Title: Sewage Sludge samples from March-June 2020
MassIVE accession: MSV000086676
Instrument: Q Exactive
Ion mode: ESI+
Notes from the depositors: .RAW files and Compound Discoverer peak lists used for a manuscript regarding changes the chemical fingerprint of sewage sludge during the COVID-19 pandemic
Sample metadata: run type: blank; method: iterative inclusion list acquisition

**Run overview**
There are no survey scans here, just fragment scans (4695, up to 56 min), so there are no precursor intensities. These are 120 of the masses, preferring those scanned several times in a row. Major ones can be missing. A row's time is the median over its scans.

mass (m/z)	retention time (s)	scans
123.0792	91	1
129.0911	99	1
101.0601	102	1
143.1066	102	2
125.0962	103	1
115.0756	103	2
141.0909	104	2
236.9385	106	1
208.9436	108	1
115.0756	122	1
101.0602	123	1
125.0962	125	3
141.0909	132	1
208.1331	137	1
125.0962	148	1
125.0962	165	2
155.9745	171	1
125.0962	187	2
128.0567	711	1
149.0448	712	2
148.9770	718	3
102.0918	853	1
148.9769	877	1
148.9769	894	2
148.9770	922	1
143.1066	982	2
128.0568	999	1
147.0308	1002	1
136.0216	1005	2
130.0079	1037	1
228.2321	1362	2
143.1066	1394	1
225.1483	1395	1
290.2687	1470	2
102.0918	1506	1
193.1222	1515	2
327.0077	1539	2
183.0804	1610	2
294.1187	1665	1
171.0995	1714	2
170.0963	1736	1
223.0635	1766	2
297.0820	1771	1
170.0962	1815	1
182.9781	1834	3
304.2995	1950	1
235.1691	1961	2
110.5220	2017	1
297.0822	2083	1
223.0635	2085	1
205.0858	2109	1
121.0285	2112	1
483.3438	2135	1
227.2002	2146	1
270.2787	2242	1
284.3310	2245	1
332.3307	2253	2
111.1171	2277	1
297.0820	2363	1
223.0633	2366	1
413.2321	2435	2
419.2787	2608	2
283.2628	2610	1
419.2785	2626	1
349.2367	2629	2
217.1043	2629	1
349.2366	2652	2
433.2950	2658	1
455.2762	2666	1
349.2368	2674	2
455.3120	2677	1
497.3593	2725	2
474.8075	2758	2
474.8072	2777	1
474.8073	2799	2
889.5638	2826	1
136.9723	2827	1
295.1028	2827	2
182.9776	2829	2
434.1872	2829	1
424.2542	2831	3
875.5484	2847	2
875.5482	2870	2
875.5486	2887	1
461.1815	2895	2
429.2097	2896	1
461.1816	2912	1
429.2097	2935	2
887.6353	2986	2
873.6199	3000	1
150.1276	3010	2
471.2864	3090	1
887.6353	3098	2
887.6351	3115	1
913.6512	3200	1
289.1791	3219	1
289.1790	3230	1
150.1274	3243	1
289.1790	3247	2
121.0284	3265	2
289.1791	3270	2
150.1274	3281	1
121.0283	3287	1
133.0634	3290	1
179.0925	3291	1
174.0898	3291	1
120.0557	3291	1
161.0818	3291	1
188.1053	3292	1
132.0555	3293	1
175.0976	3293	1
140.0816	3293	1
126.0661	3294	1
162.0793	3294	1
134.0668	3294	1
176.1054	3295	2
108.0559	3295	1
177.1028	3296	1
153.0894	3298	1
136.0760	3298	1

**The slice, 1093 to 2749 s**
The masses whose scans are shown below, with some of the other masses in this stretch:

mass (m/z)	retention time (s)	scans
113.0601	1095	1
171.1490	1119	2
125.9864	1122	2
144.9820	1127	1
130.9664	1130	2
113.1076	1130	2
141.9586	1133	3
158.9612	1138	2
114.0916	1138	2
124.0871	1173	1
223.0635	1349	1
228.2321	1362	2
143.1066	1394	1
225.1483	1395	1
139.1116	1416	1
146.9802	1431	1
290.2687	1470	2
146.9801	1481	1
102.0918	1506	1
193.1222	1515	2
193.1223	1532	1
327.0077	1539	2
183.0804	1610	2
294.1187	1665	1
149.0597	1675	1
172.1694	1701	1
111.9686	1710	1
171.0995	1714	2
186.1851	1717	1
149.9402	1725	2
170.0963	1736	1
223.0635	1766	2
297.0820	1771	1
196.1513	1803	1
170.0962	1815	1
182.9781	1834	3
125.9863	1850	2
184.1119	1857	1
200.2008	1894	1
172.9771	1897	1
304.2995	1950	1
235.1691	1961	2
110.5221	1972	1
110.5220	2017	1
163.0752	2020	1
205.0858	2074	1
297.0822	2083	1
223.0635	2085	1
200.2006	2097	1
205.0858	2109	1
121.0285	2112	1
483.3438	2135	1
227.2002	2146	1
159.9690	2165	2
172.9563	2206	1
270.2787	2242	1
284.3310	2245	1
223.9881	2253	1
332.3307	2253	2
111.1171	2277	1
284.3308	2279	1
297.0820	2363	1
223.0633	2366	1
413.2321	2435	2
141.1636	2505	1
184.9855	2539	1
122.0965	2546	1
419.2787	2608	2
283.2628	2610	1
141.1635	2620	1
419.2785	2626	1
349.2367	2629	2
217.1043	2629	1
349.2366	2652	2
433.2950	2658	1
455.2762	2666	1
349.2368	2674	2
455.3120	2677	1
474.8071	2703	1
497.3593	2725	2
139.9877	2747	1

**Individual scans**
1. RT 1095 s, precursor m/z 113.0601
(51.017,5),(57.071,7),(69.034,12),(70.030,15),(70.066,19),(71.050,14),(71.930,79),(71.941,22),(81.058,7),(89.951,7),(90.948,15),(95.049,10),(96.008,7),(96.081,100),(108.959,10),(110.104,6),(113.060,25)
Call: Losses from the precursor: H2O to 95.049, C2H2O to 71.050.

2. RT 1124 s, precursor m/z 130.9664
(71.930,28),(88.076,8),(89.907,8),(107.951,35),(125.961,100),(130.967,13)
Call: Reads as inorganic or metal-containing ion.

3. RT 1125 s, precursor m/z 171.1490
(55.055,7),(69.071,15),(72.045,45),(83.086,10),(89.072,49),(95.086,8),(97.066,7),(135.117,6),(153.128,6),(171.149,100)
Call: [M+H]+ of C9H18N2O; best candidate, uncertain: 3-Cyclohexyl-1,1-dimethylurea, CN(C)C(=O)NC1CCCCC1.
Assigned peaks: 55.055 C4H7+ | 69.071 C5H9+ | 72.045 C3H6NO+ (C6H13N lost) | 83.086 C6H11+ (C3H8N2O lost) | 89.072 C3H9N2O+ (C6H10 lost) | 95.086 C7H11+ (C2H8N2O lost) | 97.066 C6H9O+ (C3H10N2 lost) | 171.149 C9H19N2O+ precursor
Ranked candidates for C9H18N2O [M+H]+: 3-Cyclohexyl-1,1-dimethylurea, CN(C)C(=O)NC1CCCCC1, p=0.60 | other, p=0.40

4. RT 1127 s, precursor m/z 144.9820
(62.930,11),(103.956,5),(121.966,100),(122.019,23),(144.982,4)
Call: Reads as inorganic or metal-containing ion.

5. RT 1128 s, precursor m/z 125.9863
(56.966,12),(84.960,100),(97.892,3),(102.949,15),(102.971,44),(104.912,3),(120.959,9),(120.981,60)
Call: Reads as inorganic or metal-containing ion.

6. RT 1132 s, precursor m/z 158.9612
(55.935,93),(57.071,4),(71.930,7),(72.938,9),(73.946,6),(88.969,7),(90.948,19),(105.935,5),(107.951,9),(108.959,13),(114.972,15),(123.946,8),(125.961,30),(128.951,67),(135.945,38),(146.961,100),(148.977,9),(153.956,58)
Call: Reads as inorganic or metal-containing ion.

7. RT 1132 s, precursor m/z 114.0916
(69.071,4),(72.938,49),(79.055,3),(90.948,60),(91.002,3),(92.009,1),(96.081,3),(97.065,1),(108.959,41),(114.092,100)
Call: Best ion formula, uncertain: C6H12NO+. Some main peaks are unassigned, so the spectrum may be mixed.

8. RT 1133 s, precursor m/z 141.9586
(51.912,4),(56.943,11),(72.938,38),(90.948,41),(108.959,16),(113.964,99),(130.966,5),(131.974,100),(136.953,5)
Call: Reads as inorganic or metal-containing ion.

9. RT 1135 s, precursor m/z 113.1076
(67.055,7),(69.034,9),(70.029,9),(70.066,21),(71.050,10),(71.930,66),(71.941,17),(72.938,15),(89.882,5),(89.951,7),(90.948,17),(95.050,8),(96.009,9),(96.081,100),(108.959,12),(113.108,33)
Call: Likely formula C6H12N2 ([M+H]+, ion C6H13N2+).

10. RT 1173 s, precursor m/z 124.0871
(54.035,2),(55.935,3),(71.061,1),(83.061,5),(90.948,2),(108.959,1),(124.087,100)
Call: Best ion formula, uncertain: C6H10N3+.
Assigned peaks: 54.035 C3H4N+ (C3H6N2 lost) | 71.061 C3H7N2+ (C3H3N lost) | 83.061 C4H7N2+ (C2H3N lost) | 124.087 C6H10N3+ precursor

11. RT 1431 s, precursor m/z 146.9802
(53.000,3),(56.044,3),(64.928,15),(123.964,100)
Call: Reads as inorganic or metal-containing ion.

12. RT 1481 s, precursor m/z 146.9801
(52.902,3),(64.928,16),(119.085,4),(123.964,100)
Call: Reads as inorganic or metal-containing ion.

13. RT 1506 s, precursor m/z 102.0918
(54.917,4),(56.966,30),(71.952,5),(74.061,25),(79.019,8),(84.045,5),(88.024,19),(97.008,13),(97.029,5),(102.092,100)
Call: Losses from the precursor: C2H4 to 74.061.

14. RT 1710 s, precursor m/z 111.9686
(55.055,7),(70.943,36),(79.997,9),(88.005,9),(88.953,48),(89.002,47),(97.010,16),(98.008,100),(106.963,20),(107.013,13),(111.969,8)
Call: Reads as inorganic or metal-containing ion. This scan alone may not settle the call.

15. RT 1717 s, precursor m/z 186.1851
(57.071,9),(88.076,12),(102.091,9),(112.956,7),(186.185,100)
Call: Likely formula C11H23NO ([M+H]+, ion C11H24NO+).
Assigned peaks: 57.071 C4H9+ | 88.076 C4H10NO+ (C7H14 lost) | 102.091 C5H12NO+ (C6H12 lost) | 186.185 C11H24NO+ precursor

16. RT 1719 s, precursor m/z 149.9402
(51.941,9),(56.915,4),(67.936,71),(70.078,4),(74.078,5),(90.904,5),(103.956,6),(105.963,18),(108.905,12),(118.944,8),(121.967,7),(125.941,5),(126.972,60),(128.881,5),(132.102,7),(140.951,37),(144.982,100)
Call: Reads as inorganic or metal-containing ion.

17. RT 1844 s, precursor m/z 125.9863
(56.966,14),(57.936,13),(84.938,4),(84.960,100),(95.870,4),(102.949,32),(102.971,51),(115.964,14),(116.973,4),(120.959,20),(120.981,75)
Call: Reads as inorganic or metal-containing ion.

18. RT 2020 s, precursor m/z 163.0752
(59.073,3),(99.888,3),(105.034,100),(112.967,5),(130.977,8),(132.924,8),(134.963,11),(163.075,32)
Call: Likely formula C10H10O2 ([M+H]+, ion C10H11O2+).
Assigned peaks: 105.034 C7H5O+ (C3H6O lost) | 163.075 C10H11O2+ precursor
Ranked candidates for C10H10O2 [M+H]+: Allyl benzoate, C=CCOC(=O)c1ccccc1, p=0.32 | Benzoylacetone, CC(=O)CC(=O)c1ccccc1, p=0.08 | 1-hexa-1,3,5-triynoxybutan-2-ol, C#CC#CC#COCC(O)CC, p=0.07 | other, p=0.53

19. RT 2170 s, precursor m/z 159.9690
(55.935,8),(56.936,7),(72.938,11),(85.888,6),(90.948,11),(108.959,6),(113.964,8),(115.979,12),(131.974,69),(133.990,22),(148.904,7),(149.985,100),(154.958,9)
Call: Reads as inorganic or metal-containing ion.

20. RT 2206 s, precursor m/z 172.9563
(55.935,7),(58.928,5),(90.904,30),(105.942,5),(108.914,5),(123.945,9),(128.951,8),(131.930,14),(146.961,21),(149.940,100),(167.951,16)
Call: Reads as inorganic or metal-containing ion.

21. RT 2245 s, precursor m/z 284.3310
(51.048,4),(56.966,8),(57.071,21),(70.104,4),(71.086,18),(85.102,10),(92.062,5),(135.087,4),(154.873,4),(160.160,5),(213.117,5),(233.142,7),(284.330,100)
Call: Composition C19H42N+; not identified further.
Assigned peaks: 57.071 C4H9+ | 71.086 C5H11+ | 85.102 C6H13+ | 284.330 C19H42N+ precursor

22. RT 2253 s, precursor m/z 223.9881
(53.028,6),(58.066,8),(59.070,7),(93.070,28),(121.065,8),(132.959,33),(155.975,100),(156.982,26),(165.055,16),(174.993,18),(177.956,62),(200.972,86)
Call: Reads as inorganic or metal-containing ion.

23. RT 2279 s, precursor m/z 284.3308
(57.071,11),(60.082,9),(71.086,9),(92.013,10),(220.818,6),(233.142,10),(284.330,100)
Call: Composition C19H42N+; not identified further.
Assigned peaks: 57.071 C4H9+ | 60.082 C3H10N+ | 71.086 C5H11+ | 284.330 C19H42N+ precursor

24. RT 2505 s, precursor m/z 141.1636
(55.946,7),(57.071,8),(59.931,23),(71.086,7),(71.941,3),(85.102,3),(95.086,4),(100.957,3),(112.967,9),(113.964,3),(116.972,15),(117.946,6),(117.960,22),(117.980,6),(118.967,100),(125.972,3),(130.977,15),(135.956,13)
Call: Composition C10H21+; not identified further. Some main peaks are unassigned, so the spectrum may be mixed.

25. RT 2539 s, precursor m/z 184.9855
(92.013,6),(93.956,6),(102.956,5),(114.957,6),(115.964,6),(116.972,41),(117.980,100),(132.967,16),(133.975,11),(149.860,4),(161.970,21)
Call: Reads as inorganic or metal-containing ion.

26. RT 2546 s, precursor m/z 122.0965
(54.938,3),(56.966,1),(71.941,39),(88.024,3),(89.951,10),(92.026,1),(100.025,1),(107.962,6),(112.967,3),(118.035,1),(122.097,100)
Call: Reads as inorganic or metal-containing ion.

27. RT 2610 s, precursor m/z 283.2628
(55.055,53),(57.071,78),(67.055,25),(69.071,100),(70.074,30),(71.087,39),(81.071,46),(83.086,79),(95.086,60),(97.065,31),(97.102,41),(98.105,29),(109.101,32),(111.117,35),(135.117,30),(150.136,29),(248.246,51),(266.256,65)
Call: Composition C18H35O2+; not identified further.
Assigned peaks: 55.055 C4H7+ | 57.071 C4H9+ | 67.055 C5H7+ | 69.071 C5H9+ | 71.087 C5H11+ | 81.071 C6H9+ | 83.086 C6H11+ | 95.086 C7H11+ | 97.065 C6H9O+ | 97.102 C7H13+ | 109.101 C8H13+ | 111.117 C8H15+ | 135.117 C10H15+

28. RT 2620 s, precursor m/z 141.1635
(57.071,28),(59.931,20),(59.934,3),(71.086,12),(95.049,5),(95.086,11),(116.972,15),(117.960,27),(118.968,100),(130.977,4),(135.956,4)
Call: Composition C10H21+; not identified further. Some main peaks are unassigned, so the spectrum may be mixed.

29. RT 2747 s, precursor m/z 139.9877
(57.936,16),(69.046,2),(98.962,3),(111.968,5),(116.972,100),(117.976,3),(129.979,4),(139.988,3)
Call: Reads as inorganic or metal-containing ion.

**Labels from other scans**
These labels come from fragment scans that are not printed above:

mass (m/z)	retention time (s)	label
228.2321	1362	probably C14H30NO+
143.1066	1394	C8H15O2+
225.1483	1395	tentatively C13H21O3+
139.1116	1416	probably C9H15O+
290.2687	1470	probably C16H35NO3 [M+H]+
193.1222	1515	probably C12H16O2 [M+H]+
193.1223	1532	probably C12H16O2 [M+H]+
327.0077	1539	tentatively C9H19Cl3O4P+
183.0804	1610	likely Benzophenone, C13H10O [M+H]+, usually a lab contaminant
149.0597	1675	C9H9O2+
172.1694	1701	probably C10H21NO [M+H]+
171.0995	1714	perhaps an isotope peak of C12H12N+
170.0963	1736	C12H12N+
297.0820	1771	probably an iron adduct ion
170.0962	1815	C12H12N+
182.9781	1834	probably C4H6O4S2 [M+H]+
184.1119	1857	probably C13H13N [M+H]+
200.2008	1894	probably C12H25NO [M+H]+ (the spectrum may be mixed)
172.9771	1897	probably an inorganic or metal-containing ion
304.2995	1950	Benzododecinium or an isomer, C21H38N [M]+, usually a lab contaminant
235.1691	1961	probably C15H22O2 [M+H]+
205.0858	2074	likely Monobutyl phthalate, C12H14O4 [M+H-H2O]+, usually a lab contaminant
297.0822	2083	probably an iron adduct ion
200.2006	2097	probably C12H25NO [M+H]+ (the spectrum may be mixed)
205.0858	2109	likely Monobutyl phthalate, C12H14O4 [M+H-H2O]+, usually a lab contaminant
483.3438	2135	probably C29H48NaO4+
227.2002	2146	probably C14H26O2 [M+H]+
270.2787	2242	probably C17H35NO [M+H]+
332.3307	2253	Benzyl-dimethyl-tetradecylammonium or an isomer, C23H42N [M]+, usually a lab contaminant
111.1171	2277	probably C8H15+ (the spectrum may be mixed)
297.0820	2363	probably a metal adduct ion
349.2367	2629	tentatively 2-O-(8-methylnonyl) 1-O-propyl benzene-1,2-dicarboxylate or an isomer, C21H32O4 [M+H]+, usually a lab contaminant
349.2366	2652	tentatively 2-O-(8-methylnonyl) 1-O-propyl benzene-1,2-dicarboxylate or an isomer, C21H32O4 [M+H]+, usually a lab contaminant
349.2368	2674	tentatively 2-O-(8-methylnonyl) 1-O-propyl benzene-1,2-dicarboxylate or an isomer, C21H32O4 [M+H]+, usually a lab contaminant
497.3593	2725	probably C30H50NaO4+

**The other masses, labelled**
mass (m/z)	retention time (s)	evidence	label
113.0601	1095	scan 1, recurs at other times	not assigned (perhaps background, or a peak's tail)
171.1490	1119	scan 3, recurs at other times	tentatively 3-Cyclohexyl-1,1-dimethylurea, C9H18N2O [M+H]+ (perhaps background, or a peak's tail)
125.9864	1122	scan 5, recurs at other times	probably an inorganic or metal-containing ion (perhaps background, or a peak's tail)
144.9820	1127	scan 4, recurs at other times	probably an inorganic or metal-containing ion (perhaps background, or a peak's tail)
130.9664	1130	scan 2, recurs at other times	probably an inorganic or metal-containing ion (perhaps background, or a peak's tail)
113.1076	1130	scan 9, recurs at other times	probably C6H12N2 [M+H]+ (perhaps background, or a peak's tail)
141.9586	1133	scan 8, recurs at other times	probably an inorganic or metal-containing ion (perhaps background, or a peak's tail)
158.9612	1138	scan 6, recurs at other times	probably an inorganic or metal-containing ion (perhaps background, or a peak's tail)
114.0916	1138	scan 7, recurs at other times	tentatively C6H12NO+ (the spectrum may be mixed) (perhaps background, or a peak's tail)
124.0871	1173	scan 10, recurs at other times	tentatively C6H10N3+ (perhaps background, or a peak's tail)
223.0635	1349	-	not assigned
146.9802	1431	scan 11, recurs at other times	probably an inorganic or metal-containing ion (perhaps background, or a peak's tail)
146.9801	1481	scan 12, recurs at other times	probably an inorganic or metal-containing ion (perhaps background, or a peak's tail)
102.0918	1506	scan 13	not assigned
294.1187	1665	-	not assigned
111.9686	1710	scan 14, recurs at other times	probably an inorganic or metal-containing ion (perhaps background, or a peak's tail)
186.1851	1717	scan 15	probably C11H23NO [M+H]+
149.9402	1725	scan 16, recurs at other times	probably an inorganic or metal-containing ion (perhaps background, or a peak's tail)
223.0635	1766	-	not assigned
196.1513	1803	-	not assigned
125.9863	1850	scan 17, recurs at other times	probably an inorganic or metal-containing ion (perhaps background, or a peak's tail)
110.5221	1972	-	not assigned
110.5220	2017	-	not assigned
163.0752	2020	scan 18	probably C10H10O2 [M+H]+
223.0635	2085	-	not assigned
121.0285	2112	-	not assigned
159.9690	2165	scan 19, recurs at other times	probably an inorganic or metal-containing ion (perhaps background, or a peak's tail)
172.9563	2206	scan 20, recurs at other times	probably an inorganic or metal-containing ion (perhaps background, or a peak's tail)
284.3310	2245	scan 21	C19H42N+
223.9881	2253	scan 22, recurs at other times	probably an inorganic or metal-containing ion (perhaps background, or a peak's tail)
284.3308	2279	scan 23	C19H42N+
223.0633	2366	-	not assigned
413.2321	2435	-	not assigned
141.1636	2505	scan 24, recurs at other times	probably C10H21+ (the spectrum may be mixed) (perhaps background, or a peak's tail)
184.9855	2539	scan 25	probably an inorganic or metal-containing ion
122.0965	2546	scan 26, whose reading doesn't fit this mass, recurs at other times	not assigned (perhaps background, or a peak's tail)
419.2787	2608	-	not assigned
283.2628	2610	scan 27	C18H35O2+
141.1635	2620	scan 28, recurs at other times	probably C10H21+ (the spectrum may be mixed) (perhaps background, or a peak's tail)
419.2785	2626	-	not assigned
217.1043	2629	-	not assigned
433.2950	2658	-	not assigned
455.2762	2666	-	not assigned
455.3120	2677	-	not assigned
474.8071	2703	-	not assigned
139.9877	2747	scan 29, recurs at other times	probably an inorganic or metal-containing ion (perhaps background, or a peak's tail)